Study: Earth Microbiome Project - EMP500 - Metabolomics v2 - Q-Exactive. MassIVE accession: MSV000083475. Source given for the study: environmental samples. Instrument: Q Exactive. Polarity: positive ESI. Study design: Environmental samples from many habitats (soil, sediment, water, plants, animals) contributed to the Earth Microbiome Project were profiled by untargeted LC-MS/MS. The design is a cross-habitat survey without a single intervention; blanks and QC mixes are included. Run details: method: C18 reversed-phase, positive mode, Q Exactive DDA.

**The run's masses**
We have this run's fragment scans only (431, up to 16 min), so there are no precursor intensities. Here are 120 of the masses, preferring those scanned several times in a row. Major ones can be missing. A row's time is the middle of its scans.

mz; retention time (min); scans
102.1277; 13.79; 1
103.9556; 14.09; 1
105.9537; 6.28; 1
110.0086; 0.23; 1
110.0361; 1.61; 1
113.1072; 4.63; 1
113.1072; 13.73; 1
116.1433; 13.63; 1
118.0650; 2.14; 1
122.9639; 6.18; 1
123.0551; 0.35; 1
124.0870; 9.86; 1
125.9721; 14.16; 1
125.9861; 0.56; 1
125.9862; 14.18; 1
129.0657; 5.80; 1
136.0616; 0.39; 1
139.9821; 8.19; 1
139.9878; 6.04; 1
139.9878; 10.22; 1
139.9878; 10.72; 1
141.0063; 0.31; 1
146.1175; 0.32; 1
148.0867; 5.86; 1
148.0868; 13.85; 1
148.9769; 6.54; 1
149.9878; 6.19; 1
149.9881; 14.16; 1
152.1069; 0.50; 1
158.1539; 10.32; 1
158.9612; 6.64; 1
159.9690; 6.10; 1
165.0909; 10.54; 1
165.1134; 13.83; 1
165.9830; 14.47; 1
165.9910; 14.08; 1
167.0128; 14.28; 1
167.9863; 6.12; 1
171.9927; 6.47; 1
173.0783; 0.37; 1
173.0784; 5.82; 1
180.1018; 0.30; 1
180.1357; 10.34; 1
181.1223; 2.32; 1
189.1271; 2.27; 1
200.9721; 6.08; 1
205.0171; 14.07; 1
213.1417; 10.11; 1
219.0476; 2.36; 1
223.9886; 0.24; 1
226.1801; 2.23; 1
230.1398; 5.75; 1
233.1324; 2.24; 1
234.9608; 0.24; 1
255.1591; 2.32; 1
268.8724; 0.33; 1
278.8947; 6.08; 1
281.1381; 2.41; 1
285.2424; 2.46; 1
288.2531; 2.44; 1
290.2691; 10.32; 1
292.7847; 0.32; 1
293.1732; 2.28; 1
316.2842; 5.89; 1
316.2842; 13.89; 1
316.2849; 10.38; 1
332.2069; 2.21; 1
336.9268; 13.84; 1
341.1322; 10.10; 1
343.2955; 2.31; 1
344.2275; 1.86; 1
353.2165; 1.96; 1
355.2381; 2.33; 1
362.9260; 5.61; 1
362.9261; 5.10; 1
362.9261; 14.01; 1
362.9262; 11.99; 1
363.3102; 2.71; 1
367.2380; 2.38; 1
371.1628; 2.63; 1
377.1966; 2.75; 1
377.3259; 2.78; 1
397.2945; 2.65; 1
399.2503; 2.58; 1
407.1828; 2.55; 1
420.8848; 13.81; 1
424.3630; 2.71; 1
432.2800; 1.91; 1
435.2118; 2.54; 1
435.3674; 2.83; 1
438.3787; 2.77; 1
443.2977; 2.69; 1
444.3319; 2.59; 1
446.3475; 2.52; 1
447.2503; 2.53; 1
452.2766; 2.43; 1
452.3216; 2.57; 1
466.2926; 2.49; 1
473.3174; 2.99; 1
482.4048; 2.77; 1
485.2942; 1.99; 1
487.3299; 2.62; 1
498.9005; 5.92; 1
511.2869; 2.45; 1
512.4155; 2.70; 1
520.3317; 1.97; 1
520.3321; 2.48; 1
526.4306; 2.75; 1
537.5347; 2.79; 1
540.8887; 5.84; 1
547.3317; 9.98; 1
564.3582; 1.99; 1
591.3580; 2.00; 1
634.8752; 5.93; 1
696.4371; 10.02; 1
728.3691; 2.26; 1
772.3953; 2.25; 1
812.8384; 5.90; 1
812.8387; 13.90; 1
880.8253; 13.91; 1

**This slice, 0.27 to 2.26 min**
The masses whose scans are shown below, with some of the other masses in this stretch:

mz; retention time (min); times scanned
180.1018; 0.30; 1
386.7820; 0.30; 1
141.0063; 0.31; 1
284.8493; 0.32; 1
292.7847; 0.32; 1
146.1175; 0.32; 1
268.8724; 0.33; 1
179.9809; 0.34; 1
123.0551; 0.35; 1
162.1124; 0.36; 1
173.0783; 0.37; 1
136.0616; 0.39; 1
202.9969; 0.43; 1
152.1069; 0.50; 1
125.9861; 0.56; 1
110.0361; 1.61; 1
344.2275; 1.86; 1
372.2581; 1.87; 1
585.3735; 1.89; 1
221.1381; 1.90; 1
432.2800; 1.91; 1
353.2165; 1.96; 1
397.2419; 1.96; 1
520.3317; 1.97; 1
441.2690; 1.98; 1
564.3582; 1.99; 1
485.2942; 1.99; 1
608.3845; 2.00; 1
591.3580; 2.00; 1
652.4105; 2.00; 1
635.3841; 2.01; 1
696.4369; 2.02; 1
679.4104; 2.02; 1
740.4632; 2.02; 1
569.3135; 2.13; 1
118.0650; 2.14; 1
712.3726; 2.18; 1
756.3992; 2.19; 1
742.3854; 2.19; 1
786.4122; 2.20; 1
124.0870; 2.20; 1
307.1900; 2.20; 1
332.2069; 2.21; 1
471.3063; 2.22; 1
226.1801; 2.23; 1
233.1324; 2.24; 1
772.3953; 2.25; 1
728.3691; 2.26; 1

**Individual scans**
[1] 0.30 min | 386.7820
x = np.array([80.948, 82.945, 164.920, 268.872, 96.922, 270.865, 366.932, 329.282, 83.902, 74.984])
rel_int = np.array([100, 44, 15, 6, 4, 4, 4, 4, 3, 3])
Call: Reads as inorganic or metal-containing ion. (p = 0.65)

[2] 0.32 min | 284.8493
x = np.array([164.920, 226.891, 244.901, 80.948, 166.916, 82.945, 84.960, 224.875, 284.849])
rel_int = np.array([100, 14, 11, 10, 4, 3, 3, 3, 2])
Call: Reads as inorganic or metal-containing ion. (p = 0.80)

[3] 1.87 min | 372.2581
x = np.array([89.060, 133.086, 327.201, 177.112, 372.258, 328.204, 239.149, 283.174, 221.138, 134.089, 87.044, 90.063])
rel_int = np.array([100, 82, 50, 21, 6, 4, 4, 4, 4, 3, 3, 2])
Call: Likely formula C16H34O8 ([M+NH4]+, ion C16H38NO8+). (p = 0.87). Class: Organooxygen compounds.
Annotated peaks:
  89.060: C4H9O2+
  133.086: C6H13O3+
  177.112: C8H17O4+
  239.149: C10H23O6+
  327.201: C14H31O8+
  372.258: C16H38NO8+ (precursor)

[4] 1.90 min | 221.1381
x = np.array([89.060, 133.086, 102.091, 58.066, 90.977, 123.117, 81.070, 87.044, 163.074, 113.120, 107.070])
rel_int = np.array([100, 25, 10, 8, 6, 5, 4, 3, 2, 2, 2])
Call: Likely formula C10H20O5 ([M+H]+, ion C10H21O5+). (p = 0.88). Class: Organooxygen compounds.
Annotated peaks:
  89.060: C4H9O2+
  123.117: C9H15+
  133.086: C6H13O3+
Chance of each structure:
  15-Crown-5, C1COCCOCCOCCOCCO1 as [M+H]+, p=0.46
  pentaethylene glycol, OCCOCCOCCOCCOCCO as [M+H-H2O]+, p=0.20
  1,2,5,8,11-pentaoxacyclopentadecane, C1CCOOCCOCCOCCOC1 as [M+H]+, p=0.05
  not listed, p=0.29

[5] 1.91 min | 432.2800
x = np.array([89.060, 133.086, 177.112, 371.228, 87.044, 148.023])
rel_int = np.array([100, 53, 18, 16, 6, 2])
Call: Likely Nonaethylene glycol, OCCOCCOCCOCCOCCOCCOCCOCCOCCO (C18H38O10, [M+NH4]+). (p = 0.86). Class: Organooxygen compounds.
Annotated peaks:
  87.044: C4H7O2+
  89.060: C4H9O2+
  133.086: C6H13O3+
  177.112: C8H17O4+
  371.228: C16H35O9+
Chance of each structure for C18H38O10 [M+NH4]+:
  Nonaethylene glycol, OCCOCCOCCOCCOCCOCCOCCOCCOCCO, p=0.86
  not listed, p=0.14

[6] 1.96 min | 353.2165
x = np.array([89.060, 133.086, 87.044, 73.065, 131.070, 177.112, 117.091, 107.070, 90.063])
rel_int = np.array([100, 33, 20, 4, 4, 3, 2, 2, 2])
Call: Composition C16H33O8+; not identified further. (p = 1.00).
Annotated peaks:
  73.065: C4H9O+
  87.044: C4H7O2+
  89.060: C4H9O2+
  133.086: C6H13O3+
Chance of each structure:
  Octaethylene glycol, OCCOCCOCCOCCOCCOCCOCCOCCO as [M+H-H2O]+, p=0.40
  1,4,7,10,13,16,19,22-octaoxacyclotetracosane, C1COCCOCCOCCOCCOCCOCCOCCO1 as [M+H]+, p=0.39
  not listed, p=0.21

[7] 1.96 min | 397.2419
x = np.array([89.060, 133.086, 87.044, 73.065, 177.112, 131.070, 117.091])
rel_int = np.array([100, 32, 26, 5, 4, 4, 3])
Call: Appears at about the same time as scan 5, and together they fit one molecule, C18H38O10, as [M+NH4]+ there and [M+H-H2O]+ here. The ion is then C18H37O9+.
Annotated peaks:
  73.065: C4H9O+
  87.044: C4H7O2+
  89.060: C4H9O2+
  133.086: C6H13O3+
Chance of each structure:
  Nonaethylene glycol, OCCOCCOCCOCCOCCOCCOCCOCCOCCO as [M+H-H2O]+, p=0.29
  C=COCCOCCOCCOCCOCCOCCOCCOCCO as [M+H]+, p=0.23
  1,4,7,10,13,16,19,22,25-nonaoxacycloheptacosane, C1COCCOCCOCCOCCOCCOCCOCCOCCO1 as [M+H]+, p=0.11
  CCOCCOCCOCCOCCOCCOCCOCCC(=O)OC as [M+H]+, p=0.06
  not listed, p=0.31

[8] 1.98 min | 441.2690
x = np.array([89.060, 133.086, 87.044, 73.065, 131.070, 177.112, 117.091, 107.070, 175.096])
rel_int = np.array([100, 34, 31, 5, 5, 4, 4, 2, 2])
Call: Composition C20H41O10+; not identified further. (p = 1.00). Class: Organooxygen compounds.
Annotated peaks:
  73.065: C4H9O+
  87.044: C4H7O2+
  89.060: C4H9O2+
  131.070: C6H11O3+
  133.086: C6H13O3+
  177.112: C8H17O4+
Chance of each structure:
  decaethylene glycol, OCCOCCOCCOCCOCCOCCOCCOCCOCCOCCO as [M+H-H2O]+, p=0.20
  CCOCCOCCOCCOCCOCCOCCOCCOCCC(=O)OC as [M+H]+, p=0.10
  C=COCCOCCOCCOCCOCCOCCOCCOCCOCCO as [M+H]+ (in silico), p=0.07
  1,4,7,10,13,16,19,22,25,28-decaoxacyclotriacontane, C1COCCOCCOCCOCCOCCOCCOCCOCCOCCO1 as [M+H]+, p=0.05
  not listed, p=0.58

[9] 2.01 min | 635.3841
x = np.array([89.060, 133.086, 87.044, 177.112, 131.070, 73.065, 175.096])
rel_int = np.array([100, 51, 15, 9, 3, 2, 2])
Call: Likely HO-PEG14-OH, OCCOCCOCCOCCOCCOCCOCCOCCOCCOCCOCCOCCOCCOCCO (C28H58O15, [M+H]+). (p = 0.83). Class: Organooxygen compounds.
Annotated peaks:
  87.044: C4H7O2+
  89.060: C4H9O2+
  133.086: C6H13O3+
  177.112: C8H17O4+
Chance of each structure for C28H58O15 [M+H]+:
  HO-PEG14-OH, OCCOCCOCCOCCOCCOCCOCCOCCOCCOCCOCCOCCOCCOCCO, p=0.83
  not listed, p=0.17

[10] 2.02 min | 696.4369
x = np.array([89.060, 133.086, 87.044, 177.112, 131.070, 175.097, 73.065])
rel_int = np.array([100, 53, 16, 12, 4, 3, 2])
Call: [M+NH4]+ of C30H62O16: HO-PEG15-OH, OCCOCCOCCOCCOCCOCCOCCOCCOCCOCCOCCOCCOCCOCCOCCO, or an isomer much like it. (p = 0.92).
Annotated peaks:
  87.044: C4H7O2+
  89.060: C4H9O2+
  133.086: C6H13O3+
  177.112: C8H17O4+
Chance of each structure for C30H62O16 [M+NH4]+:
  HO-PEG15-OH, OCCOCCOCCOCCOCCOCCOCCOCCOCCOCCOCCOCCOCCOCCOCCO, p=0.45
  not listed, p=0.55

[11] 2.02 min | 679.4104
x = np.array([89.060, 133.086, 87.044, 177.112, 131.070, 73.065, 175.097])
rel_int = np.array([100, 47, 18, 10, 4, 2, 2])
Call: Comes out with scan 10, and together they fit one molecule, C30H62O16, as [M+NH4]+ there and [M+H]+ here. Likely HO-PEG15-OH, OCCOCCOCCOCCOCCOCCOCCOCCOCCOCCOCCOCCOCCOCCOCCO (C30H62O16, [M+H]+). (p = 0.86). Class: Organooxygen compounds.
Annotated peaks:
  87.044: C4H7O2+
  89.060: C4H9O2+
  133.086: C6H13O3+
  177.112: C8H17O4+
Chance of each structure for C30H62O16 [M+H]+:
  HO-PEG15-OH, OCCOCCOCCOCCOCCOCCOCCOCCOCCOCCOCCOCCOCCOCCOCCO, p=0.86
  not listed, p=0.14

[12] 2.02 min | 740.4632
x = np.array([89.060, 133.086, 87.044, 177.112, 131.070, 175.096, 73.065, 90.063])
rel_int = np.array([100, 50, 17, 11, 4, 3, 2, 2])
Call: Likely HO-PEG16-OH, OCCOCCOCCOCCOCCOCCOCCOCCOCCOCCOCCOCCOCCOCCOCCOCCO (C32H66O17, [M+NH4]+). (p = 0.84). Class: Organooxygen compounds.
Annotated peaks:
  87.044: C4H7O2+
  89.060: C4H9O2+
  131.070: C6H11O3+
  133.086: C6H13O3+
  177.112: C8H17O4+
Chance of each structure for C32H66O17 [M+NH4]+:
  HO-PEG16-OH, OCCOCCOCCOCCOCCOCCOCCOCCOCCOCCOCCOCCOCCOCCOCCOCCO, p=0.84
  not listed, p=0.16

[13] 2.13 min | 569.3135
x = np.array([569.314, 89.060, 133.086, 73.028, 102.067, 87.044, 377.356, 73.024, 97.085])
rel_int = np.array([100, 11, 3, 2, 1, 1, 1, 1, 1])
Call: Tentatively dodecaethylene glycol, OCCOCCOCCOCCOCCOCCOCCOCCOCCOCCOCCOCCO (C24H50O13, [M+Na]+). (p = 0.66).
Annotated peaks:
  73.028: C3H5O2+
  87.044: C4H7O2+
  89.060: C4H9O2+
  133.086: C6H13O3+
  569.314: C24H50NaO13+ (precursor)
Chance of each structure for C24H50O13 [M+Na]+:
  dodecaethylene glycol, OCCOCCOCCOCCOCCOCCOCCOCCOCCOCCOCCOCCO, p=0.66
  not listed, p=0.34

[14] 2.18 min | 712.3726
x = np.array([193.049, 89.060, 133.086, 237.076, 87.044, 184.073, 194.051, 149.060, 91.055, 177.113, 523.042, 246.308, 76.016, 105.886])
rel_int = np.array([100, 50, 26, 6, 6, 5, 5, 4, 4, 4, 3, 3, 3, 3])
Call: Likely formula C32H54O16 ([M+NH4]+, ion C32H58NO16+). (p = 0.72).
Annotated peaks:
  87.044: C4H7O2+
  89.060: C4H9O2+
  133.086: C6H13O3+
  193.049: C10H9O4+
  237.076: C12H13O5+

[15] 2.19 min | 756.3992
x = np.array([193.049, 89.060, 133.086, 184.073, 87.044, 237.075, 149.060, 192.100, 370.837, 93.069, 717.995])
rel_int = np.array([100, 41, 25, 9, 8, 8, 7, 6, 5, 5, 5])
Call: By mass alone: 133.086 C6H13O3+, 89.060 C4H9O2+, 87.044 C4H7O2+. Commonly read as 133.086 (polyethylene glycol unit), 89.060 (polyethylene glycol unit), though other structures fit.

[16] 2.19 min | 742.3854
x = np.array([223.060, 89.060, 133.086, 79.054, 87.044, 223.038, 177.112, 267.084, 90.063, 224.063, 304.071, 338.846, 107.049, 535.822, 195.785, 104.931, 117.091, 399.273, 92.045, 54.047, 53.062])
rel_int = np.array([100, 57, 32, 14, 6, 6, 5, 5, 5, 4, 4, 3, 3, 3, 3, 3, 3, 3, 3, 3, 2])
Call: By mass alone: 133.086 C6H13O3+, 89.060 C4H9O2+, 87.044 C4H7O2+, 79.054 C6H7+. Commonly read as 133.086 (polyethylene glycol unit), 89.060 (polyethylene glycol unit), though other structures fit.

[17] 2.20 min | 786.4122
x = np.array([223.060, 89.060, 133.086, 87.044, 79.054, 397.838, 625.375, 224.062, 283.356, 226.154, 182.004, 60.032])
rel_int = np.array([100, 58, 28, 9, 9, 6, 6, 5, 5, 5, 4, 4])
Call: By mass alone: 133.086 C6H13O3+, 89.060 C4H9O2+, 87.044 C4H7O2+, 79.054 C6H7+. Commonly read as 133.086 (polyethylene glycol unit), 89.060 (polyethylene glycol unit), though other structures fit.

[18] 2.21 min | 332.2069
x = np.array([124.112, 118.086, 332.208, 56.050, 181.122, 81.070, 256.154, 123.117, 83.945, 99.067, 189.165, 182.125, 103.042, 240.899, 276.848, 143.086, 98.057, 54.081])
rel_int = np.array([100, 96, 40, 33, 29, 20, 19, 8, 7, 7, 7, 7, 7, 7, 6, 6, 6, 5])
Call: Likely formula C16H29NO6 ([M+H]+, ion C16H30NO6+). (p = 0.81).
Annotated peaks:
  56.050: C3H6N+
  81.070: C6H9+
  118.086: C5H12NO2+
  123.117: C9H15+
  124.112: C8H14N+
  143.086: C11H11+
  181.122: C11H17O2+
  256.154: C13H22NO4+
  332.208: C16H30NO6+ (precursor)

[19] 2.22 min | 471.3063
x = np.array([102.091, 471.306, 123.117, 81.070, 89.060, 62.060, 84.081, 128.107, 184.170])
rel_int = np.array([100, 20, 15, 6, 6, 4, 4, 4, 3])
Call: Ion formula probably C24H43N2O7+. (p = 0.80).
Annotated peaks:
  62.060: C2H8NO+
  81.070: C6H9+
  84.081: C5H10N+
  102.091: C5H12NO+
  123.117: C9H15+
  471.306: C24H43N2O7+ (precursor)

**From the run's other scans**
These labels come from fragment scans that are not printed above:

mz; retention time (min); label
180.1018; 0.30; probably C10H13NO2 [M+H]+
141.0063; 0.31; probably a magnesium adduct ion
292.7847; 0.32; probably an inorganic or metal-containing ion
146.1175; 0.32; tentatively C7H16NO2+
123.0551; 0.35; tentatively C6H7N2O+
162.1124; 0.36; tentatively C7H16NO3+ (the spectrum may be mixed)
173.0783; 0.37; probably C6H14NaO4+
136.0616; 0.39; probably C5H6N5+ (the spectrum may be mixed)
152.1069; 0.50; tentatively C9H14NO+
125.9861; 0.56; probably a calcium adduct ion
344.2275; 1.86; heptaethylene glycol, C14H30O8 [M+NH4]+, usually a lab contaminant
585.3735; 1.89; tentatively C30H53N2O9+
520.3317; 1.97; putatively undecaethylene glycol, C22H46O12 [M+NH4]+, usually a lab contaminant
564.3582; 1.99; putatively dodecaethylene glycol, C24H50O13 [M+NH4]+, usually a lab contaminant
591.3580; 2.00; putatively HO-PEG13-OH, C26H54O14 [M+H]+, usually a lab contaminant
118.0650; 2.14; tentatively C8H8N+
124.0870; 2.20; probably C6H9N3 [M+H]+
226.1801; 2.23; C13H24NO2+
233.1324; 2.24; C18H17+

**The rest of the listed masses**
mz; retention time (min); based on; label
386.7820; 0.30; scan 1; probably an inorganic or metal-containing ion
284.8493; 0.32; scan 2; probably an inorganic or metal-containing ion
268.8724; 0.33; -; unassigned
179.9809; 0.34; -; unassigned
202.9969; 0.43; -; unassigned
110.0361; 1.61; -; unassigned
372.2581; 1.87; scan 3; probably C16H34O8 [M+NH4]+
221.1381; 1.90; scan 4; probably C10H20O5 [M+H]+
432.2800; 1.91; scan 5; likely Nonaethylene glycol, C18H38O10 [M+NH4]+, usually a lab contaminant
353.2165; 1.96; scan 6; C16H33O8+, in a PEG-type series, so probably a contaminant
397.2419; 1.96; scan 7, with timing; probably [M+H-H2O]+ of the molecule that gives 432.2800 (likely Nonaethylene glycol), usually a lab contaminant
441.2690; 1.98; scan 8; C20H41O10+, in a PEG-type series, so probably a contaminant
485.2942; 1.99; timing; probably [M+H-H2O]+ of the molecule that gives 520.3317 (putatively undecaethylene glycol), usually a lab contaminant
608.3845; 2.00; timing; probably [M+NH4]+ of the molecule that gives 591.3580 (putatively HO-PEG13-OH), usually a lab contaminant
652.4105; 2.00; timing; probably [M+NH4]+ of the molecule that gives 635.3841 (likely HO-PEG14-OH), usually a lab contaminant
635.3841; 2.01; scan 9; likely HO-PEG14-OH, C28H58O15 [M+H]+, usually a lab contaminant
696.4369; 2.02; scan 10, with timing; probably [M+NH4]+ of the molecule that gives 679.4104 (likely HO-PEG15-OH), usually a lab contaminant
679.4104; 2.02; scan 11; likely HO-PEG15-OH, C30H62O16 [M+H]+, usually a lab contaminant
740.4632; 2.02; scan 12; likely HO-PEG16-OH, C32H66O17 [M+NH4]+, usually a lab contaminant
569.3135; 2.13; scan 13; tentatively dodecaethylene glycol, C24H50O13 [M+Na]+, usually a lab contaminant
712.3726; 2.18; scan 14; probably C32H54O16 [M+NH4]+
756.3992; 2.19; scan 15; unassigned
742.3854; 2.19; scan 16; unassigned
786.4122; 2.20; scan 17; unassigned
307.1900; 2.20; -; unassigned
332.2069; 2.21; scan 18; probably C16H29NO6 [M+H]+
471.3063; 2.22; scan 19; tentatively C24H43N2O7+
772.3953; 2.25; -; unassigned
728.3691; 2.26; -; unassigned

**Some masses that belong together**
- At 1.91 min, 2 masses probably come from one molecule, likely Nonaethylene glycol (C18H38O10), usually a lab contaminant: 432.2800 [M+NH4]+ and 397.2419 [M+H-H2O]+.
- At 1.97 min, 2 masses probably come from one molecule, putatively undecaethylene glycol (C22H46O12), usually a lab contaminant: 520.3317 [M+NH4]+ and 485.2942 [M+H-H2O]+.
- At 2.00 min, 2 masses probably come from one molecule, putatively HO-PEG13-OH (C26H54O14), usually a lab contaminant: 591.3580 [M+H]+ and 608.3845 [M+NH4]+.
- At 2.01 min, 2 masses probably come from one molecule, likely HO-PEG14-OH (C28H58O15), usually a lab contaminant: 635.3841 [M+H]+ and 652.4105 [M+NH4]+.
- At 2.02 min, 2 masses probably come from one molecule, likely HO-PEG15-OH (C30H62O16), usually a lab contaminant: 679.4104 [M+H]+ and 696.4369 [M+NH4]+.